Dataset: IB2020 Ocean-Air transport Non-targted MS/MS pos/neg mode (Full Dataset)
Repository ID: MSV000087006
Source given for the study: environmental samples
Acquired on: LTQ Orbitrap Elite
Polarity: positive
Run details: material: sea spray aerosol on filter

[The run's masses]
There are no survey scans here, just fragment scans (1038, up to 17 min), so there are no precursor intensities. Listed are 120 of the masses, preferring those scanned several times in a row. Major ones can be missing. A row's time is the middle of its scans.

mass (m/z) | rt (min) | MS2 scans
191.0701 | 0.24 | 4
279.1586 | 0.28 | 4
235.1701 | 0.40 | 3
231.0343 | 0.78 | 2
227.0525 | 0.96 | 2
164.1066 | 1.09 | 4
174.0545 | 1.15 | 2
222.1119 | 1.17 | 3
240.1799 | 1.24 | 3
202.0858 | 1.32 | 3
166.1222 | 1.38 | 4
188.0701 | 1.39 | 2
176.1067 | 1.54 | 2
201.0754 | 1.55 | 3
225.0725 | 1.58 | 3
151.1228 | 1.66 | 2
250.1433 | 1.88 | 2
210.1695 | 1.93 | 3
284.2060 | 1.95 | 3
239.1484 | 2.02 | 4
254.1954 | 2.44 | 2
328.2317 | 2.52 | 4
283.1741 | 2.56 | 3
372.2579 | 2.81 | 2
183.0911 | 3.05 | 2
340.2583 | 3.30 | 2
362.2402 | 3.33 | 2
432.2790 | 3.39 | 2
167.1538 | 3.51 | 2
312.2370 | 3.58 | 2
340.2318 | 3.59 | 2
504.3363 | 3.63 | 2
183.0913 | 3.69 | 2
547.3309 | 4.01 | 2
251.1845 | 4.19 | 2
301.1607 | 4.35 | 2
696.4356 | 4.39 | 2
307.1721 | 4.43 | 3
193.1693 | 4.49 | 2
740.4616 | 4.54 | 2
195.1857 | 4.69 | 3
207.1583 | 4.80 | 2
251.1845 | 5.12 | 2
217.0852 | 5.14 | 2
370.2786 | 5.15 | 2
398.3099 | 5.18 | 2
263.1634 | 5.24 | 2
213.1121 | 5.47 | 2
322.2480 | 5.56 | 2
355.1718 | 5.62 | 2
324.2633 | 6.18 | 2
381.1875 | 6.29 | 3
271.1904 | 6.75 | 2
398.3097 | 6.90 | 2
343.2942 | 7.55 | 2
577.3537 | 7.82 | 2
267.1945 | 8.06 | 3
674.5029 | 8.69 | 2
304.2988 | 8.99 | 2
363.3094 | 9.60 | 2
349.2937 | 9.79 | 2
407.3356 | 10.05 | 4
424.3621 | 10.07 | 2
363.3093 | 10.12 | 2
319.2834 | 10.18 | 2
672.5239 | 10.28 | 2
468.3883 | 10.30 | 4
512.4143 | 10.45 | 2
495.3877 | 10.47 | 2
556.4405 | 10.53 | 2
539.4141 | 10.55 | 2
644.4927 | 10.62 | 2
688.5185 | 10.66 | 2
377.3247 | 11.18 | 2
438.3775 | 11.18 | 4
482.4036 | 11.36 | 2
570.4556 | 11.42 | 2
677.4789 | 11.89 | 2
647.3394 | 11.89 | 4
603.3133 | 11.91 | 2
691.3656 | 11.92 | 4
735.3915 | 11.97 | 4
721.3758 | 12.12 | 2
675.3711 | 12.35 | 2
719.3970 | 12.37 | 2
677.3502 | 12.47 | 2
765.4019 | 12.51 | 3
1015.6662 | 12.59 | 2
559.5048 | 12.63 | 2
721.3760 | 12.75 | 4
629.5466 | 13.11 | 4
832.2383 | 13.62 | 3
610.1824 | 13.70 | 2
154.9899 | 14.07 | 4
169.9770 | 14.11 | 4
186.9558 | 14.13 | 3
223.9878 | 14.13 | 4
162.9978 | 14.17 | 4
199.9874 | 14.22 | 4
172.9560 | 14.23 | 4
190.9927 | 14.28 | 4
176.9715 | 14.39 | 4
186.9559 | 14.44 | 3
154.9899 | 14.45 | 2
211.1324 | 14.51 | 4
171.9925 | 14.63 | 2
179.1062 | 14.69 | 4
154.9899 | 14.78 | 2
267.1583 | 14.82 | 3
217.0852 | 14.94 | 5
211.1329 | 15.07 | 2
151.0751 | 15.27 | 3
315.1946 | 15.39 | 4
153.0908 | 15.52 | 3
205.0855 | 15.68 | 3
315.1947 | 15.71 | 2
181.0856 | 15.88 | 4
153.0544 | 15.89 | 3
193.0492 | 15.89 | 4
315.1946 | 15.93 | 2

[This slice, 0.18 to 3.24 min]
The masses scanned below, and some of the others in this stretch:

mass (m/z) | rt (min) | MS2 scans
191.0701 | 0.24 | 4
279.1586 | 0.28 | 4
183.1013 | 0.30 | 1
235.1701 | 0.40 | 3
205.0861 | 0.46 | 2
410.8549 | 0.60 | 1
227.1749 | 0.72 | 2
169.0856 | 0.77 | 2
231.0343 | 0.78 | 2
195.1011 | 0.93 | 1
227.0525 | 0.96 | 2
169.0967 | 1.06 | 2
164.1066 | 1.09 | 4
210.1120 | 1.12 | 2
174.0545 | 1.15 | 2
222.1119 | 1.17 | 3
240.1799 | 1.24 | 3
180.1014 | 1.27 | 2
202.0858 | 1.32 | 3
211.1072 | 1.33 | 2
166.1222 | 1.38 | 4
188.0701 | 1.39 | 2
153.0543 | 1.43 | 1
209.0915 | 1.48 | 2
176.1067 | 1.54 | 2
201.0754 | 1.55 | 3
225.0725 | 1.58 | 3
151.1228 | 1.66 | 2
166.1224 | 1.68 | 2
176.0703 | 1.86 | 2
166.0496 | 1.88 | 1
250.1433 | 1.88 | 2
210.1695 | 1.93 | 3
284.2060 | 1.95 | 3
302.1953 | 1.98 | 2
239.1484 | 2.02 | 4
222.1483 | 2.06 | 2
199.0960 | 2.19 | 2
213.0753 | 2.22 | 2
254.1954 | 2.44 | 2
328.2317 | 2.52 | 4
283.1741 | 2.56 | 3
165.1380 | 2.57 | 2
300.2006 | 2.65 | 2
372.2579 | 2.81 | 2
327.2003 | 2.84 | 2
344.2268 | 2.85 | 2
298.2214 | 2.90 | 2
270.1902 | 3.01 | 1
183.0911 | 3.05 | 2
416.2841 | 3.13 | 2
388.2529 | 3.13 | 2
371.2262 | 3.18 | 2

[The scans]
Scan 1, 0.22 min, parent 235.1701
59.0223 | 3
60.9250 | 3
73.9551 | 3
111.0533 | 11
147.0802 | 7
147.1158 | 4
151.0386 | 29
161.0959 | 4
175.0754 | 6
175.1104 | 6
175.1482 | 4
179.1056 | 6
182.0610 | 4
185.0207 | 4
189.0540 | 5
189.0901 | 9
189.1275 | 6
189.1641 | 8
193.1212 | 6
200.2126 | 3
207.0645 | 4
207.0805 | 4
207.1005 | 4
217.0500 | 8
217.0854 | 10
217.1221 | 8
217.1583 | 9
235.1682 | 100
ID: Neutral losses: H2O to 217.1583, CH2O2 to 189.1641, C2H6O to 189.1275, C2H4O2 to 175.1482. Fragments with one fitting formula: 147.1158 C11H15+.

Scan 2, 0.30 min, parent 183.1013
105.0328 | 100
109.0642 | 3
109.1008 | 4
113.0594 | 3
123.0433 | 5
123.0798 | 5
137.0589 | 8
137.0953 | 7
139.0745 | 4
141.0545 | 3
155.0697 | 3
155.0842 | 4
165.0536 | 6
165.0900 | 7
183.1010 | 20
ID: Likely formula C10H14O3 ([M+H]+, ion C10H15O3+). Confidence 0.96.
Fragment ions:
- 105.0328 C7H5O+
- 123.0433 C7H7O2+ loss of C3H8O
- 123.0798 C8H11O+ loss of C2H4O2
- 137.0589 C8H9O2+ loss of C2H6O
- 137.0953 C9H13O+ loss of CH2O2
- 165.0900 C10H13O2+ loss of H2O
- 183.1010 C10H15O3+ precursor

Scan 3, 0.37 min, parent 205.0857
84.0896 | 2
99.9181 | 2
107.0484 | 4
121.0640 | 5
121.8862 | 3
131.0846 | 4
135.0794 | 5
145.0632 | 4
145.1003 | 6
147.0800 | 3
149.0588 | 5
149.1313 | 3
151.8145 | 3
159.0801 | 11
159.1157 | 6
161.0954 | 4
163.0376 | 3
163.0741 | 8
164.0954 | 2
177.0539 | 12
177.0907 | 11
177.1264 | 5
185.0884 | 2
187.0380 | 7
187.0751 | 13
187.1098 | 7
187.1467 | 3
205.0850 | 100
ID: Composition C12H13O3+; not identified further. Confidence 0.98.
Fragment ions:
- 107.0484 C7H7O+ loss of C5H6O2
- 121.0640 C8H9O+ loss of C4H4O2
- 131.0846 C10H11+ loss of C2H2O3
- 135.0794 C9H11O+ loss of C3H2O2
- 147.0800 C10H11O+ loss of C2H2O2
- 149.0588 C9H9O2+ loss of C3H4O
- 159.0801 C11H11O+ loss of CH2O2
- 161.0954 C11H13O+ loss of CO2
- 163.0376 C9H7O3+ loss of C3H6
- 163.0741 C10H11O2+ loss of C2H2O
- 177.0539 C10H9O3+ loss of C2H4
- 177.0907 C11H13O2+ loss of CO
- 187.0751 C12H11O2+ loss of H2O
- 205.0850 C12H13O3+ precursor

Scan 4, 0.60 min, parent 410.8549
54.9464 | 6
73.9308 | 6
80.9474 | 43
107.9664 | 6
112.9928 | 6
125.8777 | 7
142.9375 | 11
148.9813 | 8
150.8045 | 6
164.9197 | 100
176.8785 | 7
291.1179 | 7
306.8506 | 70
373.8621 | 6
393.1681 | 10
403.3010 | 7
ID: Reads as inorganic or metal-containing ion. Confidence 0.65.

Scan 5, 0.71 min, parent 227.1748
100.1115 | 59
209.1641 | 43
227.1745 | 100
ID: Composition C12H23N2O2+; not identified further. Confidence 1.00.
Fragment ions:
- 100.1115 C6H14N+
- 209.1641 C12H21N2O+ loss of H2O
- 227.1745 C12H23N2O2+ precursor

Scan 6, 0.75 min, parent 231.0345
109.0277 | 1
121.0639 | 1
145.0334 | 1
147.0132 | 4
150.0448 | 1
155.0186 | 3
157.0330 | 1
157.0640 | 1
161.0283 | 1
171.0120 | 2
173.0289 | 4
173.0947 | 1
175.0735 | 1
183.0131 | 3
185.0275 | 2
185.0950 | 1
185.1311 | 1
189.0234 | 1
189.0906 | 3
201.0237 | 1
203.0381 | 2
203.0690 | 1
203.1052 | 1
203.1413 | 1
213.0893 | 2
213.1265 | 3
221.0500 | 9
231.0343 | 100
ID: Neutral losses: CH2O to 201.0237, C2H2O to 189.0234.

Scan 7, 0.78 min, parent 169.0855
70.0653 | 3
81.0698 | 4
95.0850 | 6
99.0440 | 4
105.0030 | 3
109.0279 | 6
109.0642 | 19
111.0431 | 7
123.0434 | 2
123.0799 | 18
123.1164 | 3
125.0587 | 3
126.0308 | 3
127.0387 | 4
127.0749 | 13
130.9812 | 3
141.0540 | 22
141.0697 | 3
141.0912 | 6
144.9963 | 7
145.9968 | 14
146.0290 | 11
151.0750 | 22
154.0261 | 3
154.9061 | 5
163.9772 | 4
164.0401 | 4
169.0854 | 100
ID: Ion C9H13O3+; neutral C9H12O3, RDBE 4; structure open.
Fragment ions:
- 81.0698 C6H9+ loss of C3H4O3
- 95.0850 C7H11+ loss of C2H2O3
- 99.0440 C5H7O2+ loss of C4H6O
- 109.0279 C6H5O2+ loss of C3H8O
- 109.0642 C7H9O+ loss of C2H4O2
- 111.0431 C6H7O2+ loss of C3H6O
- 123.0434 C7H7O2+ loss of C2H6O
- 123.0799 C8H11O+ loss of CH2O2
- 125.0587 C7H9O2+ loss of C2H4O
- 126.0308 C6H6O3+•
- 127.0387 C6H7O3+ loss of C3H6
- 127.0749 C7H11O2+ loss of C2H2O
- 141.0540 C7H9O3+ loss of C2H4
- 141.0912 C8H13O2+ loss of CO
- 151.0750 C9H11O2+ loss of H2O
- 169.0854 C9H13O3+ precursor

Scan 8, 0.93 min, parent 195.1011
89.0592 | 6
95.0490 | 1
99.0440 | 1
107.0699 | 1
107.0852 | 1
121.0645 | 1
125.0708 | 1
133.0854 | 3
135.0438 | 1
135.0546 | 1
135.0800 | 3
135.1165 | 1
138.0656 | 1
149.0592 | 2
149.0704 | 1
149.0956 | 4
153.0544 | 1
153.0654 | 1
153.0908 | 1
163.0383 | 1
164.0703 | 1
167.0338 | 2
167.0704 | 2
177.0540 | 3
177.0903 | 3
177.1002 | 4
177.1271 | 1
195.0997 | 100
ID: Likely formula C11H14O3 ([M+H]+, ion C11H15O3+). Confidence 0.93.
Fragment ions:
- 95.0490 C6H7O+
- 99.0440 C5H7O2+ loss of C6H8O
- 107.0699 C4H11O3+ loss of C7H4
- 107.0852 C8H11+ loss of C3H4O3
- 121.0645 C8H9O+ loss of C3H6O2
- 135.0438 C8H7O2+ loss of C3H8O
- 135.0800 C9H11O+ loss of C2H4O2
- 149.0592 C9H9O2+ loss of C2H6O
- 149.0956 C10H13O+ loss of CH2O2
- 153.0544 C8H9O3+ loss of C3H6
- 153.0908 C9H13O2+ loss of C2H2O
- 167.0704 C9H11O3+ loss of C2H4
- 177.0903 C11H13O2+ loss of H2O
- 195.0997 C11H15O3+ precursor

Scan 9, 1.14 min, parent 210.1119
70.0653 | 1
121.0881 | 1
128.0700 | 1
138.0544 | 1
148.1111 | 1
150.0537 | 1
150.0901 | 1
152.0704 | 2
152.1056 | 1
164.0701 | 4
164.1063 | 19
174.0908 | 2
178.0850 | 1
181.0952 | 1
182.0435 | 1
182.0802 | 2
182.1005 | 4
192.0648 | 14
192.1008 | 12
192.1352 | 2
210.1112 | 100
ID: Likely formula C11H15NO3 ([M+H]+, ion C11H16NO3+). Confidence 0.89.
Fragment ions:
- 128.0700 C6H10NO2+ loss of C5H6O
- 148.1111 C10H14N+ loss of CH2O3
- 150.0901 C9H12NO+ loss of C2H4O2
- 152.0704 C8H10NO2+ loss of C3H6O
- 152.1056 C9H14NO+ loss of C2H2O2
- 164.0701 C9H10NO2+ loss of C2H6O
- 164.1063 C10H14NO+ loss of CH2O2
- 174.0908 C11H12NO+ loss of 2 H2O
- 178.0850 C10H12NO2+ loss of CH4O
- 182.0802 C9H12NO3+ loss of C2H4
- 192.1008 C11H14NO2+ loss of H2O
- 210.1112 C11H16NO3+ precursor

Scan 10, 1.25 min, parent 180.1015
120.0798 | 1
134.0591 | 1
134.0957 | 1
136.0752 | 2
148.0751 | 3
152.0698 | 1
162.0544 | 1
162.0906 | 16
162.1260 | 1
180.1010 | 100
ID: Composition C10H14NO2+; not identified further. Confidence 1.00.
Fragment ions:
- 120.0798 C8H10N+ loss of C2H4O2
- 134.0957 C9H12N+ loss of CH2O2
- 136.0752 C8H10NO+ loss of C2H4O
- 148.0751 C9H10NO+ loss of CH4O
- 152.0698 C8H10NO2+ loss of C2H4
- 162.0906 C10H12NO+ loss of H2O
- 180.1010 C10H14NO2+ precursor

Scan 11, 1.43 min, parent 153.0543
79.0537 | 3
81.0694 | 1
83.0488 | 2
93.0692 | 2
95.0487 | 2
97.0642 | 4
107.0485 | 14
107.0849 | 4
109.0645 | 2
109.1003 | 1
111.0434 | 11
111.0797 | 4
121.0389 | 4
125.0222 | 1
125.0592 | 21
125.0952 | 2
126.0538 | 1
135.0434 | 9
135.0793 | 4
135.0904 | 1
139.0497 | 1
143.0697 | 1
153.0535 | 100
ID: Composition C8H9O3+; not identified further. Confidence 1.00.
Fragment ions:
- 79.0537 C6H7+ loss of C2H2O3
- 81.0694 C6H9+ loss of C2O3
- 83.0488 C5H7O+ loss of C3H2O2
- 95.0487 C6H7O+ loss of C2H2O2
- 97.0642 C6H9O+ loss of C2O2
- 107.0485 C7H7O+ loss of CH2O2
- 109.0645 C7H9O+ loss of CO2
- 111.0434 C6H7O2+ loss of C2H2O
- 125.0222 C6H5O3+ loss of C2H4
- 125.0592 C7H9O2+ loss of CO
- 135.0434 C8H7O2+ loss of H2O
- 153.0535 C8H9O3+ precursor

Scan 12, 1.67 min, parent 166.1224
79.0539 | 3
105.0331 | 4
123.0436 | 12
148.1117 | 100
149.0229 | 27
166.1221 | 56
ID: Composition C10H16NO+; not identified further. Confidence 1.00. Class: Benzene and substituted derivatives.
Fragment ions:
- 148.1117 C10H14N+ loss of H2O
- 166.1221 C10H16NO+ precursor

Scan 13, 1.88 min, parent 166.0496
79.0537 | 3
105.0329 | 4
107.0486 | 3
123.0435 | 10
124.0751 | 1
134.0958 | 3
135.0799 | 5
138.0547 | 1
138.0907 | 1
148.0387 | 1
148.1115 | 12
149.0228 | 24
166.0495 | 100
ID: Composition C8H8NO3+; not identified further. Confidence 1.00.
Fragment ions:
- 79.0537 C6H7+ loss of C2HNO3
- 105.0329 C7H5O+ loss of CH3NO2
- 107.0486 C7H7O+ loss of CHNO2
- 123.0435 C7H7O2+ loss of HNCO
- 138.0547 C7H8NO2+ loss of CO
- 148.0387 C8H6NO2+ loss of H2O
- 149.0228 C8H5O3+ loss of NH3
- 166.0495 C8H8NO3+ precursor

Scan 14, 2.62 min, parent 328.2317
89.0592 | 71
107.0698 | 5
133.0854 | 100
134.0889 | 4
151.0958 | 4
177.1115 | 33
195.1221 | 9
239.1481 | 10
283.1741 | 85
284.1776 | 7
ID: Tentatively CCOCCOCCOCCOCCOCCOCCO (C14H30O7, [M+NH4]+). Confidence 0.63. Class: Organooxygen compounds.
Candidates for C14H30O7 [M+NH4]+, with the chance of each:
- CCOCCOCCOCCOCCOCCOCCO: 0.63
- not listed: 0.37
Fragment ions:
- 89.0592 C4H9O2+
- 107.0698 C4H11O3+
- 133.0854 C6H13O3+
- 151.0958 C6H15O4+
- 177.1115 C8H17O4+
- 195.1221 C8H19O5+
- 239.1481 C10H23O6+ loss of C4H11NO
- 283.1741 C12H27O7+ loss of C2H7N

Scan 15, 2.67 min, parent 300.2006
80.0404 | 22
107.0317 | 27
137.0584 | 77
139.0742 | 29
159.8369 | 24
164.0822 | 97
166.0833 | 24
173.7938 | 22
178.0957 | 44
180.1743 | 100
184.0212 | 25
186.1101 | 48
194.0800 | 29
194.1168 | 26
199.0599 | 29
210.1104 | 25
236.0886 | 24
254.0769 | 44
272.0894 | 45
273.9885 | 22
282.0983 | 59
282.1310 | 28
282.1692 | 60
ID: Composition C12H30NO7+; not identified further. A better scan would help confirm this.

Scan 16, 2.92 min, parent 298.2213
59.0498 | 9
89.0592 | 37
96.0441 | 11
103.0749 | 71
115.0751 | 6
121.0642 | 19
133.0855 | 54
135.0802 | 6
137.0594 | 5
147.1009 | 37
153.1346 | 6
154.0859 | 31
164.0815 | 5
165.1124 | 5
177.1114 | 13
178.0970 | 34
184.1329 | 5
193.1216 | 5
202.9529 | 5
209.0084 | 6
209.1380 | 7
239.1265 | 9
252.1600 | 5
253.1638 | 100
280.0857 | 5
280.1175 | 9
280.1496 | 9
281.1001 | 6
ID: Composition C13H32NO6+; not identified further. Confidence 0.93. Class: Organooxygen compounds.
Fragment ions:
- 59.0498 C3H7O+
- 89.0592 C4H9O2+
- 103.0749 C5H11O2+
- 115.0751 C6H11O2+
- 121.0642 C8H9O+
- 133.0855 C6H13O3+
- 135.0802 C9H11O+
- 137.0594 C8H9O2+
- 147.1009 C7H15O3+
- 154.0859 C8H12NO2+
- 165.1124 C7H17O4+
- 184.1329 C10H18NO2+
- 209.1380 C9H21O5+ loss of C4H11NO
- 253.1638 C11H25O6+ loss of C2H7N

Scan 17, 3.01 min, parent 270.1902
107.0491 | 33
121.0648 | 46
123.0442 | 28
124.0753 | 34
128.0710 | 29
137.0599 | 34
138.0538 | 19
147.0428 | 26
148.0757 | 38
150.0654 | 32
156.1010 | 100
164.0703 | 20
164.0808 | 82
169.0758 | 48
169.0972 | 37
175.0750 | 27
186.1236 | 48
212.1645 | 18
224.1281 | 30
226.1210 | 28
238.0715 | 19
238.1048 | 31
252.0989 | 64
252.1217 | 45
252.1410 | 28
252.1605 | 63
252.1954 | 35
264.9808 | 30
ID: Composition C11H28NO6+; not identified further. A better scan would help confirm this.

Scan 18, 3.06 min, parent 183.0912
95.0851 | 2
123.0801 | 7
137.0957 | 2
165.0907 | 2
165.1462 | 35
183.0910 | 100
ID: Ion formula probably C12H11N2+. Possibly formed in the source.

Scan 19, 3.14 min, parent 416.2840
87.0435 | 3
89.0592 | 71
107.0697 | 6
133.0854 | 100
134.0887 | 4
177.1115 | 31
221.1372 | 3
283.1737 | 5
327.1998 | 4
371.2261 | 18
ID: Likely formula C18H38O9 ([M+NH4]+, ion C18H42NO9+). Confidence 0.84. Class: Organooxygen compounds.
Candidates for C18H38O9 [M+NH4]+, with the chance of each:
- 3,6,9,12,15,18,21,24-octaoxahexacosan-1-ol, CCOCCOCCOCCOCCOCCOCCOCCOCCO: 0.41
- not listed: 0.59
Fragment ions:
- 89.0592 C4H9O2+
- 107.0697 C4H11O3+
- 133.0854 C6H13O3+
- 177.1115 C8H17O4+
- 283.1737 C12H27O7+
- 327.1998 C14H31O8+ loss of C4H11NO
- 371.2261 C16H35O9+ loss of C2H7N

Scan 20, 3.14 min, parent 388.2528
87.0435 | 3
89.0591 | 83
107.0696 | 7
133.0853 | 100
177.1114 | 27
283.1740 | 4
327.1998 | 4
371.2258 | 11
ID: Likely Octaethylene glycol, OCCOCCOCCOCCOCCOCCOCCOCCO (C16H34O9, [M+NH4]+). Confidence 0.89. Class: Organooxygen compounds.
Candidates for C16H34O9 [M+NH4]+, with the chance of each:
- Octaethylene glycol, OCCOCCOCCOCCOCCOCCOCCOCCO: 0.89
- not listed: 0.11
Fragment ions:
- 89.0591 C4H9O2+ (piece *CCOCCO)
- 107.0696 C4H11O3+ (piece *OCCOCCO)
- 133.0853 C6H13O3+ (piece *CCOCCOCCO)
- 177.1114 C8H17O4+ (piece *CCOCCOCCOCCO)
- 371.2258 C16H35O9+ loss of NH3

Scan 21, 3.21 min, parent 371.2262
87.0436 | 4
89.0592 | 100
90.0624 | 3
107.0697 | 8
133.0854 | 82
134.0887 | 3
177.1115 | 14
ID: Elutes with scan 20, and the two masses fit one molecule, C16H34O9, as [M+NH4]+ there and [M+H]+ here. Tentatively Octaethylene glycol, OCCOCCOCCOCCOCCOCCOCCOCCO (C16H34O9, [M+H]+). Confidence 0.57. Class: Organooxygen compounds.
Candidates for C16H34O9 [M+H]+, with the chance of each:
- Octaethylene glycol, OCCOCCOCCOCCOCCOCCOCCOCCO: 0.57
- not listed: 0.43
Fragment ions:
- 87.0436 C4H7O2+
- 89.0592 C4H9O2+
- 107.0697 C4H11O3+
- 133.0854 C6H13O3+
- 177.1115 C8H17O4+

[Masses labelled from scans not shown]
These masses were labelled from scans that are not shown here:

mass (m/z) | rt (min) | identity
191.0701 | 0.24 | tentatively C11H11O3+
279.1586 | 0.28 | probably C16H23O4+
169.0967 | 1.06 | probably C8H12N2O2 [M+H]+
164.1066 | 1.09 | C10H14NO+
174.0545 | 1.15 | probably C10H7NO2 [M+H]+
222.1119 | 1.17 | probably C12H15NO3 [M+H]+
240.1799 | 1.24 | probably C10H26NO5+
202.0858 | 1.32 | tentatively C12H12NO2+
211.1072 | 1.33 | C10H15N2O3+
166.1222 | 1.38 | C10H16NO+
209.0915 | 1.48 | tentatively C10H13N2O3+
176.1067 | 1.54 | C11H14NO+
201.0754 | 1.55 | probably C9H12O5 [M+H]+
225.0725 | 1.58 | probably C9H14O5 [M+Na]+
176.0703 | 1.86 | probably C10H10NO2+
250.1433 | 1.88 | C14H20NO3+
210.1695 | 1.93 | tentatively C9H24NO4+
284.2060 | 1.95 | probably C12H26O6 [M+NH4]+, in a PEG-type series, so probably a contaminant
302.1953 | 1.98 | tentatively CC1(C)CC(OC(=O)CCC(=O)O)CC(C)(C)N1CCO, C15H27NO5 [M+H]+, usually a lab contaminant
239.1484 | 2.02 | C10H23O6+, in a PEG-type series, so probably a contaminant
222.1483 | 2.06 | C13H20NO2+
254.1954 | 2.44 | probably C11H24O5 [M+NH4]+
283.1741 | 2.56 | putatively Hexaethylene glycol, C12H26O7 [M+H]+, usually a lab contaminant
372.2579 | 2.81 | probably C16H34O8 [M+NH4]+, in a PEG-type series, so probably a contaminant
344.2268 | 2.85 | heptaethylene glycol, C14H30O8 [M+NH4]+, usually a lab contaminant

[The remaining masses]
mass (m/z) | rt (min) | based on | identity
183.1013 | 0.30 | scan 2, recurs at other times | probably C10H14O3 [M+H]+ (perhaps background, or a peak's tail)
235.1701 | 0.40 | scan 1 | unlabelled
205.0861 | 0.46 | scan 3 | C12H13O3+
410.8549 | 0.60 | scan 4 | probably an inorganic or metal-containing ion
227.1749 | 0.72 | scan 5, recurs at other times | C12H23N2O2+ (perhaps background, or a peak's tail)
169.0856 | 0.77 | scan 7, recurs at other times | C9H13O3+ (perhaps background, or a peak's tail)
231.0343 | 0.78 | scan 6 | unlabelled
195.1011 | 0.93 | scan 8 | probably C11H14O3 [M+H]+
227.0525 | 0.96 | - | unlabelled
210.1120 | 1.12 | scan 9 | probably C11H15NO3 [M+H]+
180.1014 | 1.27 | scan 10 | C10H14NO2+
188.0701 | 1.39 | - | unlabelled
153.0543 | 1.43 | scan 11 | C8H9O3+
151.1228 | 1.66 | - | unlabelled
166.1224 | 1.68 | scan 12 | C10H16NO+
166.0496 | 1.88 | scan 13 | C8H8NO3+
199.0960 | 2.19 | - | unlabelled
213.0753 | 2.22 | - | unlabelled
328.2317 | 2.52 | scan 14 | tentatively CCOCCOCCOCCOCCOCCOCCO, C14H30O7 [M+NH4]+, usually a lab contaminant
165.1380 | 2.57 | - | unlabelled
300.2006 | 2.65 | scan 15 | probably C12H30NO7+
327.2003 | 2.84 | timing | probably [M+H]+ of the molecule that gives 344.2268 (heptaethylene glycol), usually a lab contaminant
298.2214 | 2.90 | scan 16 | C13H32NO6+
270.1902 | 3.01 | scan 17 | probably C11H28NO6+
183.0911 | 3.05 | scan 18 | tentatively C12H11N2+
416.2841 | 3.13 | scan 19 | probably C18H38O9 [M+NH4]+, in a PEG-type series, so probably a contaminant
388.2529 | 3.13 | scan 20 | likely Octaethylene glycol, C16H34O9 [M+NH4]+, usually a lab contaminant
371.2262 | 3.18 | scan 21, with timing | probably [M+H]+ of the molecule that gives 388.2529 (likely Octaethylene glycol), usually a lab contaminant

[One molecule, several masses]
- At 2.85 min, 2 masses probably come from one molecule, heptaethylene glycol (C14H30O8), usually a lab contaminant: 344.2268 [M+NH4]+ and 327.2003 [M+H]+.
- At 3.13 min, 2 masses probably come from one molecule, likely Octaethylene glycol (C16H34O9), usually a lab contaminant: 388.2529 [M+NH4]+ and 371.2262 [M+H]+.